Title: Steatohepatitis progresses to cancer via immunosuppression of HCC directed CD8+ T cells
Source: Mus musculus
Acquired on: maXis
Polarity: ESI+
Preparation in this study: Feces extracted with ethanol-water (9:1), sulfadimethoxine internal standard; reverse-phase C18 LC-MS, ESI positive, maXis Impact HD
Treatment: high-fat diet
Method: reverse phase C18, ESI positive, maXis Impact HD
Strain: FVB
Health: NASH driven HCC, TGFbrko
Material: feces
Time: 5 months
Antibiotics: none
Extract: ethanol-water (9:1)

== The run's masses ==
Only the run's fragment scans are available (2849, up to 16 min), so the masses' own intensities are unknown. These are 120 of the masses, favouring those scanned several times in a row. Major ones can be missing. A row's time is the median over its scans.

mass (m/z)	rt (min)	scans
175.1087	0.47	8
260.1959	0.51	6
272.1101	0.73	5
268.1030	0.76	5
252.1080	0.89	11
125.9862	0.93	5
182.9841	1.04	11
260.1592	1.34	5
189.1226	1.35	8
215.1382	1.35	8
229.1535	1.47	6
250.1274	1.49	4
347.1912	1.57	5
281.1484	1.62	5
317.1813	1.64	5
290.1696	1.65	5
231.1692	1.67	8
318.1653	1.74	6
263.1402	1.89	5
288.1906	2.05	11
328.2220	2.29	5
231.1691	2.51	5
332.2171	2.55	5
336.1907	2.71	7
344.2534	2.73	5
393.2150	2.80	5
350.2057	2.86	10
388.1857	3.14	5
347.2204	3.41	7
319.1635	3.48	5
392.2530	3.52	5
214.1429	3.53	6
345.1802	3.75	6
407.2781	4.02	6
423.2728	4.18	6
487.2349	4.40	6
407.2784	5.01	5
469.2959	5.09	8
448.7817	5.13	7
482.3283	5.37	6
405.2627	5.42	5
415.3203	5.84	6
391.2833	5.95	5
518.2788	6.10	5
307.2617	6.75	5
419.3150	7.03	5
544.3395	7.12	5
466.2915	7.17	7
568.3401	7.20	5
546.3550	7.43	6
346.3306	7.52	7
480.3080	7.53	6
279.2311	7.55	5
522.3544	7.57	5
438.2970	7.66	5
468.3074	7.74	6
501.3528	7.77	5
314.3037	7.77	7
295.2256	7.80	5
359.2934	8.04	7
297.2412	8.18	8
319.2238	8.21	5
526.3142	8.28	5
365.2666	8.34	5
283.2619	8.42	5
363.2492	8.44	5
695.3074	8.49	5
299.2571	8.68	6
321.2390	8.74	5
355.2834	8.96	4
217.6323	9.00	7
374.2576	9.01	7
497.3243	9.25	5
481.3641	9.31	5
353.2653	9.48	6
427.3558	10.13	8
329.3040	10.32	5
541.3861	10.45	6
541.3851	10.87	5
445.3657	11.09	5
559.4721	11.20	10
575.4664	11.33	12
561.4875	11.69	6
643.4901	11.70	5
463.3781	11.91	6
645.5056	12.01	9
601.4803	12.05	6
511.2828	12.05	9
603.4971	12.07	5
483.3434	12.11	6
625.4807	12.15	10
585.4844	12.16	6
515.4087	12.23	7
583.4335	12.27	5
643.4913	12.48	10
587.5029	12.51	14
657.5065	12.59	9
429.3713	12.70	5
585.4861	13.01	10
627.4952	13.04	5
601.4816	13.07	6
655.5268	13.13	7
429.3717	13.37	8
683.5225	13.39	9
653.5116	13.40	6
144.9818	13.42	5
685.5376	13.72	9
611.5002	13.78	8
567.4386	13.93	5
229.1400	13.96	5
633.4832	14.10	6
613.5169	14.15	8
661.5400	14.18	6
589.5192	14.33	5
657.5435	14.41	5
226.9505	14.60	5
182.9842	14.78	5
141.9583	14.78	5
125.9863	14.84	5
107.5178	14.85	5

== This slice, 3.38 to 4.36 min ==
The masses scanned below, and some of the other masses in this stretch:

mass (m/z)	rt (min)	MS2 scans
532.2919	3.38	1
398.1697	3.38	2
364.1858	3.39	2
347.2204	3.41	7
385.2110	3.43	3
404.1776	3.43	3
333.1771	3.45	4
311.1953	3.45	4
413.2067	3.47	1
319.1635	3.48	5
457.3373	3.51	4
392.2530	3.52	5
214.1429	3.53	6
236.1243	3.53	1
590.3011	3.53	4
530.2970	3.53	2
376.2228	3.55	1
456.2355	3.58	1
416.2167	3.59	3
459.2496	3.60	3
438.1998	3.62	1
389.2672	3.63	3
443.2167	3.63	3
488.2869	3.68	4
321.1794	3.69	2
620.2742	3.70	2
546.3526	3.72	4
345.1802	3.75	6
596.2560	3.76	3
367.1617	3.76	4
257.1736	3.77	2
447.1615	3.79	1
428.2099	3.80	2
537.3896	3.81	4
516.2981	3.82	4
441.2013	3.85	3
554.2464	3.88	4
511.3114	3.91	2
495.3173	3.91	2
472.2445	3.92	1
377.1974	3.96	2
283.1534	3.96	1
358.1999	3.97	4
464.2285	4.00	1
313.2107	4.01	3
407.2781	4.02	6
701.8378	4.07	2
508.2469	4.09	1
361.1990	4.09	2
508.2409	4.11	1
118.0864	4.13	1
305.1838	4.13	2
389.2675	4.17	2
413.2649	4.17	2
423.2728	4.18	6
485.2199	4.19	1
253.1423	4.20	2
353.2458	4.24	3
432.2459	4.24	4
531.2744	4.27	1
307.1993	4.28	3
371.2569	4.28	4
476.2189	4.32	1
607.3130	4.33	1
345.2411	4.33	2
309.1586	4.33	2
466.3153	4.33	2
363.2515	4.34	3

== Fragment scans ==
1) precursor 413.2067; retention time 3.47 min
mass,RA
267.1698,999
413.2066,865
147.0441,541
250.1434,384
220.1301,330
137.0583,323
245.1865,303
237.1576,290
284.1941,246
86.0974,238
Ion C23H29N2O5+, likely [M+H]+ of C23H28N2O5; structure open.
Fragment ions:
  86.0974 C5H12N+
  147.0441 C9H7O2+
  250.1434 C14H20NO3+
  267.1698 C14H23N2O3+
  413.2066 C23H29N2O5+ precursor

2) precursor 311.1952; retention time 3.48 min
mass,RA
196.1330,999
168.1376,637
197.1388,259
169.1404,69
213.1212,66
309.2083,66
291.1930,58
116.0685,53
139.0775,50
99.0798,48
Ion C16H27N2O4+, likely [M+H]+ of C16H26N2O4; structure open. Likely class: Carboxylic acids and derivatives.
Possible structures for C16H26N2O4 [M+H]+ (probability):
  13% CC(C)(C)CC(=O)N1CCCC1C(=O)N1CCC(C(=O)O)C1
  6% CCCCCC(=O)N1CCCC1C(=O)N1CCCC1C(=O)O (in silico)
  81% other
Fragment ions:
  99.0798 C6H11O+
  168.1376 C10H18NO+
  196.1330 C11H18NO2+

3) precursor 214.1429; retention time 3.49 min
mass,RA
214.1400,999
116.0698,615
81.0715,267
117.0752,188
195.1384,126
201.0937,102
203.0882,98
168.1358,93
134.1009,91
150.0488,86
Fragments with one fitting formula: 116.0698 C5H10NO2+. No formula scored well. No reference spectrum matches.

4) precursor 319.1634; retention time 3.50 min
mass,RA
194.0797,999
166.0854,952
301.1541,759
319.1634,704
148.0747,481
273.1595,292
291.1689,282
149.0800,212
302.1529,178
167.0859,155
Ion C17H23N2O4+, likely [M+H]+ of C17H22N2O4; structure open. A better scan would help confirm this.
Possible structures for C17H22N2O4 [M+H]+ (probability):
  11% CCc1c(Cc2[nH]c(C(=O)O)c(C)c2CC)[nH]c(C(=O)O)c1C
  89% other
Fragment ions:
  166.0854 C9H12NO2+
  273.1595 C16H21N2O2+
  291.1689 C16H23N2O3+
  301.1541 C17H21N2O3+
  319.1634 C17H23N2O4+ precursor

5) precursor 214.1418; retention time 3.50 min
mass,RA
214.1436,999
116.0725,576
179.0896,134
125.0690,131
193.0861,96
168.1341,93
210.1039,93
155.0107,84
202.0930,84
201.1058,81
Ion formula C11H20NO3+; adduct and structure open. A better scan would help confirm this.

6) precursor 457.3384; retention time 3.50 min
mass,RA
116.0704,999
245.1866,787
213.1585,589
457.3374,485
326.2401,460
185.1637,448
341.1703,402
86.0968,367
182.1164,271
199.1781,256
Ion C23H45N4O5+, likely [M+H]+ of C23H44N4O5; structure open. A better scan would help confirm this.
Fragment ions:
  86.0968 C5H12N+
  116.0704 C5H10NO2+
  182.1164 C8H14N4O+•
  213.1585 C11H21N2O2+
  245.1866 C12H25N2O3+
  457.3374 C23H45N4O5+ precursor

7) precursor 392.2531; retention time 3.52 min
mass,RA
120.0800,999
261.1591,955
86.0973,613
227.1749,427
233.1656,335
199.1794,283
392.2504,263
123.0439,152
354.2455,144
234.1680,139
Ion C21H34N3O4+, likely [M+H]+ of C21H33N3O4; structure open.
Possible structures for C21H33N3O4 [M+H]+ (probability):
  10% Phe-Leu-Leu, CC(C)CC(NC(=O)C(CC(C)C)NC(=O)C(N)Cc1ccccc1)C(=O)O
  9% Phe-Leu-Ile, CCC(C)C(NC(=O)C(CC(C)C)NC(=O)C(N)Cc1ccccc1)C(=O)O
  9% Phe-Ile-Leu, CCC(C)C(NC(=O)C(N)Cc1ccccc1)C(=O)NC(CC(C)C)C(=O)O
  6% Leu-Phe-Leu, CC(C)CC(N)C(=O)NC(Cc1ccccc1)C(=O)NC(CC(C)C)C(=O)O
  5% Leu-Leu-Phe, CC(C)CC(N)C(=O)NC(CC(C)C)C(=O)NC(Cc1ccccc1)C(=O)O
  61% other
Fragment ions:
  86.0973 C5H12N+
  120.0800 C8H10N+
  123.0439 C7H7O2+
  199.1794 C11H23N2O+
  227.1749 C12H23N2O2+
  233.1656 C14H21N2O+
  261.1591 C15H21N2O2+
  392.2504 C21H34N3O4+ precursor

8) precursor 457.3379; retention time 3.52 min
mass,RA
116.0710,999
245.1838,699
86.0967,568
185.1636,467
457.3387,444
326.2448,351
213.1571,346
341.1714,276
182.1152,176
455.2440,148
Ion formula C23H45N4O5+; adduct and structure open. A better scan would help confirm this.

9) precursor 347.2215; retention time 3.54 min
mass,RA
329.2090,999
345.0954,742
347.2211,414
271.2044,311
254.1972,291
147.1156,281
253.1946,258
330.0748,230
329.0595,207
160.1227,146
Ion formula C21H31O4+; adduct and structure open.

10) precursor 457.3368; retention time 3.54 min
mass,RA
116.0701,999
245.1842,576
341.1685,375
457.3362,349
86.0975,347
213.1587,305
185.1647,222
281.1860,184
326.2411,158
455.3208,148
Ion C23H45N4O5+, likely [M+H]+ of C23H44N4O5; structure open.

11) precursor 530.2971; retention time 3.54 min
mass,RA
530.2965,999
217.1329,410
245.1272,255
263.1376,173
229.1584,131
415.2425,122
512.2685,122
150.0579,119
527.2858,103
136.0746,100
Ion formula probably C27H40N5O6+. A better scan would help confirm this.
Fragment ions:
  136.0746 C6H8N4+•
  217.1329 C13H17N2O+
  229.1584 C16H21O+
  415.2425 C18H33N5O6+•
  530.2965 C27H40N5O6+ precursor

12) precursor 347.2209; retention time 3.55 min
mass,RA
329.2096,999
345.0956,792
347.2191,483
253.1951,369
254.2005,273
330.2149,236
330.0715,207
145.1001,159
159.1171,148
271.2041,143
Ion formula C21H31O4+; adduct and structure open.

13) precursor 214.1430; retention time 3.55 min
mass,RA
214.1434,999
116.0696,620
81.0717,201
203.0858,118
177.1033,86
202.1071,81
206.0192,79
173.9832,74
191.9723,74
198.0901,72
Ion formula C11H20NO3+; adduct and structure open. A better scan would help confirm this.

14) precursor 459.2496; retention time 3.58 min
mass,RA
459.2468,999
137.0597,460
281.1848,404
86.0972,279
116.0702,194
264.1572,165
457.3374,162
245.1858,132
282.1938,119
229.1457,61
Fragments with one fitting formula: 116.0702 C5H10NO2+, 86.0972 C5H12N+. No formula scored well. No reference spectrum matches.

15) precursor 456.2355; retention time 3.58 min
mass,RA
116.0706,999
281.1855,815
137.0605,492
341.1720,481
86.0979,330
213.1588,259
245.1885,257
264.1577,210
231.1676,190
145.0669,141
Fragments with one fitting formula: 137.0605 C8H9O2+, 116.0706 C5H10NO2+. No formula scored well. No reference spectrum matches.

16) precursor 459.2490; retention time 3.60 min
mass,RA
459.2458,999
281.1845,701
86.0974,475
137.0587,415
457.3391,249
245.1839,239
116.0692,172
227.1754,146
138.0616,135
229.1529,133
Fragments with one fitting formula: 86.0974 C5H12N+. No formula scored well. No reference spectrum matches.

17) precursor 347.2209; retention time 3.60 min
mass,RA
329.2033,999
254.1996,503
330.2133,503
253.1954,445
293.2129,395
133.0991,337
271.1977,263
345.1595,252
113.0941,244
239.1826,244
No formula scored well. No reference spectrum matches.

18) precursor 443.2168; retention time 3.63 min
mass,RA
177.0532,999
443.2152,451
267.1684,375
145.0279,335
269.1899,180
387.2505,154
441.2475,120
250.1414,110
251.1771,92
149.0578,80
Ion formula C24H31N2O6+; adduct and structure open.

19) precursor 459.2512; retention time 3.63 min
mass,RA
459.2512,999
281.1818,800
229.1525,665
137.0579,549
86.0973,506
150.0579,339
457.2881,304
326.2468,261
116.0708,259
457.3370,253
Fragments with one fitting formula: 116.0708 C5H10NO2+, 86.0973 C5H12N+. No formula scored well. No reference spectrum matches.

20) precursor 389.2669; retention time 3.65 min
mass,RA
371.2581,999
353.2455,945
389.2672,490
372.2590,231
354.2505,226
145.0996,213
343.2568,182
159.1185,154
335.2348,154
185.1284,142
Ion formula C24H37O4+; adduct and structure open. Likely class: Steroids and steroid derivatives. A better scan would help confirm this.
Fragment ions:
  353.2455 C24H33O2+
  371.2581 C24H35O3+
  389.2672 C24H37O4+ precursor

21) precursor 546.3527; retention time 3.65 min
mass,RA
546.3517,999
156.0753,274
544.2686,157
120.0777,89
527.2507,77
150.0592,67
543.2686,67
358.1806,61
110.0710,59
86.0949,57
Ion formula C30H48N3O6+; adduct and structure open. A better scan would help confirm this.

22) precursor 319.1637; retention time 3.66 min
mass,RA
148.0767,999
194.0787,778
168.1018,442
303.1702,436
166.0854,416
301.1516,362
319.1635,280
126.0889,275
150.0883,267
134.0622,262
Ion formula probably C17H23N2O4+. A better scan would help confirm this.

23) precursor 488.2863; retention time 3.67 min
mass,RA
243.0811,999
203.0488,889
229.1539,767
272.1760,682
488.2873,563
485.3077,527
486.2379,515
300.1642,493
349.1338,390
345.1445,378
Ion formula probably C25H38N5O5+. A better scan would help confirm this.
Fragment ions:
  229.1539 C11H21N2O3+
  243.0811 C18H11O+
  272.1760 C16H22N3O+
  345.1445 C18H21N2O5+
  488.2873 C25H38N5O5+ precursor

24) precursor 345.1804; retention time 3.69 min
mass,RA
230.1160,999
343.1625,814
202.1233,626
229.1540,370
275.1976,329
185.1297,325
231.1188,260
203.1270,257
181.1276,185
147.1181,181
Ion formula probably C19H25N2O4+.

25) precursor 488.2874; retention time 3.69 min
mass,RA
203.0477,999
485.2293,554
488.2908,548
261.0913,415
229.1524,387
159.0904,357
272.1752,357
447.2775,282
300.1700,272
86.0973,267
Fragments with one fitting formula: 86.0973 C5H12N+. No formula scored well. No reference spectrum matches.

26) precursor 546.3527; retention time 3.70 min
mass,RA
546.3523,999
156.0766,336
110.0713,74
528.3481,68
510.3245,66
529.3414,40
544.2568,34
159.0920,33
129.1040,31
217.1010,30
Ion C30H48N3O6+, likely [M+H]+ of C30H47N3O6; structure open. Likely class: Steroids and steroid derivatives.
Fragment ions:
  110.0713 C5H8N3+
  156.0766 C6H10N3O2+
  159.0920 C10H11N2+
  217.1010 C17H13+
  546.3523 C30H48N3O6+ precursor

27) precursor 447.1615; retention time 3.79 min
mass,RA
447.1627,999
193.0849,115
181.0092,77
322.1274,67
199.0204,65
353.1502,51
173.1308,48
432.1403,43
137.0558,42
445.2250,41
No formula scored well. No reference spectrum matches.

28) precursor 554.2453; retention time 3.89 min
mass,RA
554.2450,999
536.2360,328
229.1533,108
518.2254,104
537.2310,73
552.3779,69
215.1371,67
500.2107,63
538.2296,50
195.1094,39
Losses from the precursor: H2O to 536.2360, 2 H2O to 518.2254. Tentative formulas, best first: C27H37N3NaO8+ 0.52; C27H35F3N3O6+ 0.19. Top candidate: [M+Na]+ of C27H37N3O8. Assuming C27H37N3NaO8+: assigned ions: 536.2360 C27H35N3NaO7+, 229.1533 C9H22N2NaO3+, 215.1371 C8H20N2NaO3+, 195.1094 C8H16N2NaO2+. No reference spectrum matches.

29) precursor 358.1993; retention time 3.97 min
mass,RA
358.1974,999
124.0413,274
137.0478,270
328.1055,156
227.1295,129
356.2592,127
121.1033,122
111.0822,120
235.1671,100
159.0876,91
No formula scored well. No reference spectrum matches.

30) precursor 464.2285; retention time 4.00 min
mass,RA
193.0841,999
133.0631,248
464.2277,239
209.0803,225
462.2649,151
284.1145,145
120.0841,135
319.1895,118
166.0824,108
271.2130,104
Ion formula probably C25H30N5O4+.
Fragment ions:
  133.0631 C7H7N3+•
  166.0824 C4H12N3O4+
  193.0841 C9H11N3O2+•
  209.0803 C11H13O4+
  284.1145 C14H14N5O2+
  319.1895 C19H27O4+
  464.2277 C25H30N5O4+ precursor

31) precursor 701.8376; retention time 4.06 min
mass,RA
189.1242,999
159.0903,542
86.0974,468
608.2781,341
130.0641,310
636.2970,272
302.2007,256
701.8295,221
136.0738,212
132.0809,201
Fragments with one fitting formula: 132.0809 C9H10N+, 86.0974 C5H12N+. No formula scored well. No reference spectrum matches.

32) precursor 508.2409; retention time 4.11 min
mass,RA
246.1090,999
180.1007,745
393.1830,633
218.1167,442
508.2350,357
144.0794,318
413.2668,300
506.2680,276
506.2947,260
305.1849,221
No formula scored well. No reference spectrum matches.

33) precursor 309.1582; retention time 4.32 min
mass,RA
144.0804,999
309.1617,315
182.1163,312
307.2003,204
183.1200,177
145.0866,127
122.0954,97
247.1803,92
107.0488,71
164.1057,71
Ion formula probably C19H21N2O2+. Likely class: Indoles and derivatives.
Possible structures for C19H20N2O2 [M+H]+ (probability):
  4% N-[2-(1H-indol-3-yl)ethyl]-2-(4-methylphenoxy)acetamide, Cc1ccc(OCC(=O)NCCc2c[nH]c3ccccc23)cc1
  4% 3-(2-hydroxyphenyl)-N-[2-(1H-indol-3-yl)ethyl]propanamide, O=C(CCc1ccccc1O)NCCc1c[nH]c2ccccc12
  4% 3-(3-hydroxyphenyl)-N-[2-(1H-indol-3-yl)ethyl]propanamide, O=C(CCc1cccc(O)c1)NCCc1c[nH]c2ccccc12 (in silico)
  88% other
Fragment ions:
  107.0488 C7H7O+
  144.0804 C10H10N+
  309.1617 C19H21N2O2+ precursor

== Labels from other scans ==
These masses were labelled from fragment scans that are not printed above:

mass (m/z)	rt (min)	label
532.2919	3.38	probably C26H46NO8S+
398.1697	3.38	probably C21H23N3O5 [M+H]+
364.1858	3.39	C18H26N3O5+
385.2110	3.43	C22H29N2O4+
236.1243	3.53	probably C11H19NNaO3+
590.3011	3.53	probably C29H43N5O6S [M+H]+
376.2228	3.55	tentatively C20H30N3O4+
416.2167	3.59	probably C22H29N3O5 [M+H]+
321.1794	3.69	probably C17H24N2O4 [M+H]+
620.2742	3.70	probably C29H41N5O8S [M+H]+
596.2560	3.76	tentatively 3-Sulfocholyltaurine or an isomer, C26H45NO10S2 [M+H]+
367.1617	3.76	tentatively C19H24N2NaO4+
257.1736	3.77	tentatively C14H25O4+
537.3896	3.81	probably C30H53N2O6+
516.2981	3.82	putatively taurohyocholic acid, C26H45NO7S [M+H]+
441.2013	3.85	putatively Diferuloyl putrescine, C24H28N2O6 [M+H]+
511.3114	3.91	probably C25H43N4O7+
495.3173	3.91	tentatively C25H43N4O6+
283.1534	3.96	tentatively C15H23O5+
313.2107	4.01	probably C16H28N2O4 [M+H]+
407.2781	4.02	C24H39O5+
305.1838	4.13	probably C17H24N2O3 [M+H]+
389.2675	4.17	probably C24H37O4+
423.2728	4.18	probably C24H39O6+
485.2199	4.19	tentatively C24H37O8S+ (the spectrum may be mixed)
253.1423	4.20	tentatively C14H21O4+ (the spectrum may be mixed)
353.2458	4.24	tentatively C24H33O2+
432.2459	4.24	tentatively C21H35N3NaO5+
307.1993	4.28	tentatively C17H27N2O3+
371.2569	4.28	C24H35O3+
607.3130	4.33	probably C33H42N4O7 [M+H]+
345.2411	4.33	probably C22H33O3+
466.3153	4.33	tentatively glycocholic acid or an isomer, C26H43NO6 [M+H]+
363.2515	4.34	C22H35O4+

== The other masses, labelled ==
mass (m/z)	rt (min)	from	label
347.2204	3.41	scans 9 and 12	probably C21H31O4+
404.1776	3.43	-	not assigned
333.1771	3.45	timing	probably [M+Na]+ of the molecule that gives 311.1953 (C16H26N2O4)
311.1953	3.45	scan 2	probably C16H26N2O4 [M+H]+
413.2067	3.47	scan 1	probably C23H28N2O5 [M+H]+
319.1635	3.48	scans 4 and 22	probably C17H22N2O4 [M+H]+
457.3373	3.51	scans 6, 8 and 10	probably C23H44N4O5 [M+H]+
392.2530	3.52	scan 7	probably C21H33N3O4 [M+H]+
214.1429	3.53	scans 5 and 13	probably C11H20NO3+
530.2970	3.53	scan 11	tentatively C27H40N5O6+
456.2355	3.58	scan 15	not assigned
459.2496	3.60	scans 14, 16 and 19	not assigned
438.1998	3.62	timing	probably [M+Na]+ of the molecule that gives 416.2167 (C22H29N3O5)
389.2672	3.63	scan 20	probably C24H37O4+
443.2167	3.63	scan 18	probably C24H31N2O6+
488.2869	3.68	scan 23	tentatively C25H38N5O5+
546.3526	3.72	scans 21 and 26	probably C30H47N3O6 [M+H]+
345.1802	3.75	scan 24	tentatively C19H25N2O4+
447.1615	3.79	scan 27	not assigned
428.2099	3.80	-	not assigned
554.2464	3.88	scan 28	not assigned
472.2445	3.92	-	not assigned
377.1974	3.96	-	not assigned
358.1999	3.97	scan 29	not assigned
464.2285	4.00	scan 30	tentatively C25H30N5O4+
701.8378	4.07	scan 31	not assigned
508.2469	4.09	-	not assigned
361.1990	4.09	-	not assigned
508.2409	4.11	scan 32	not assigned
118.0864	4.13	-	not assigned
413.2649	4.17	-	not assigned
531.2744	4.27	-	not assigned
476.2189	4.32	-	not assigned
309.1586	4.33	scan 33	tentatively C19H21N2O2+

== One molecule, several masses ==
- At 3.45 min, 2 masses probably come from one molecule, C16H26N2O4: 311.1953 [M+H]+ and 333.1771 [M+Na]+.
- At 3.59 min, 2 masses probably come from one molecule, C22H29N3O5: 416.2167 [M+H]+ and 438.1998 [M+Na]+.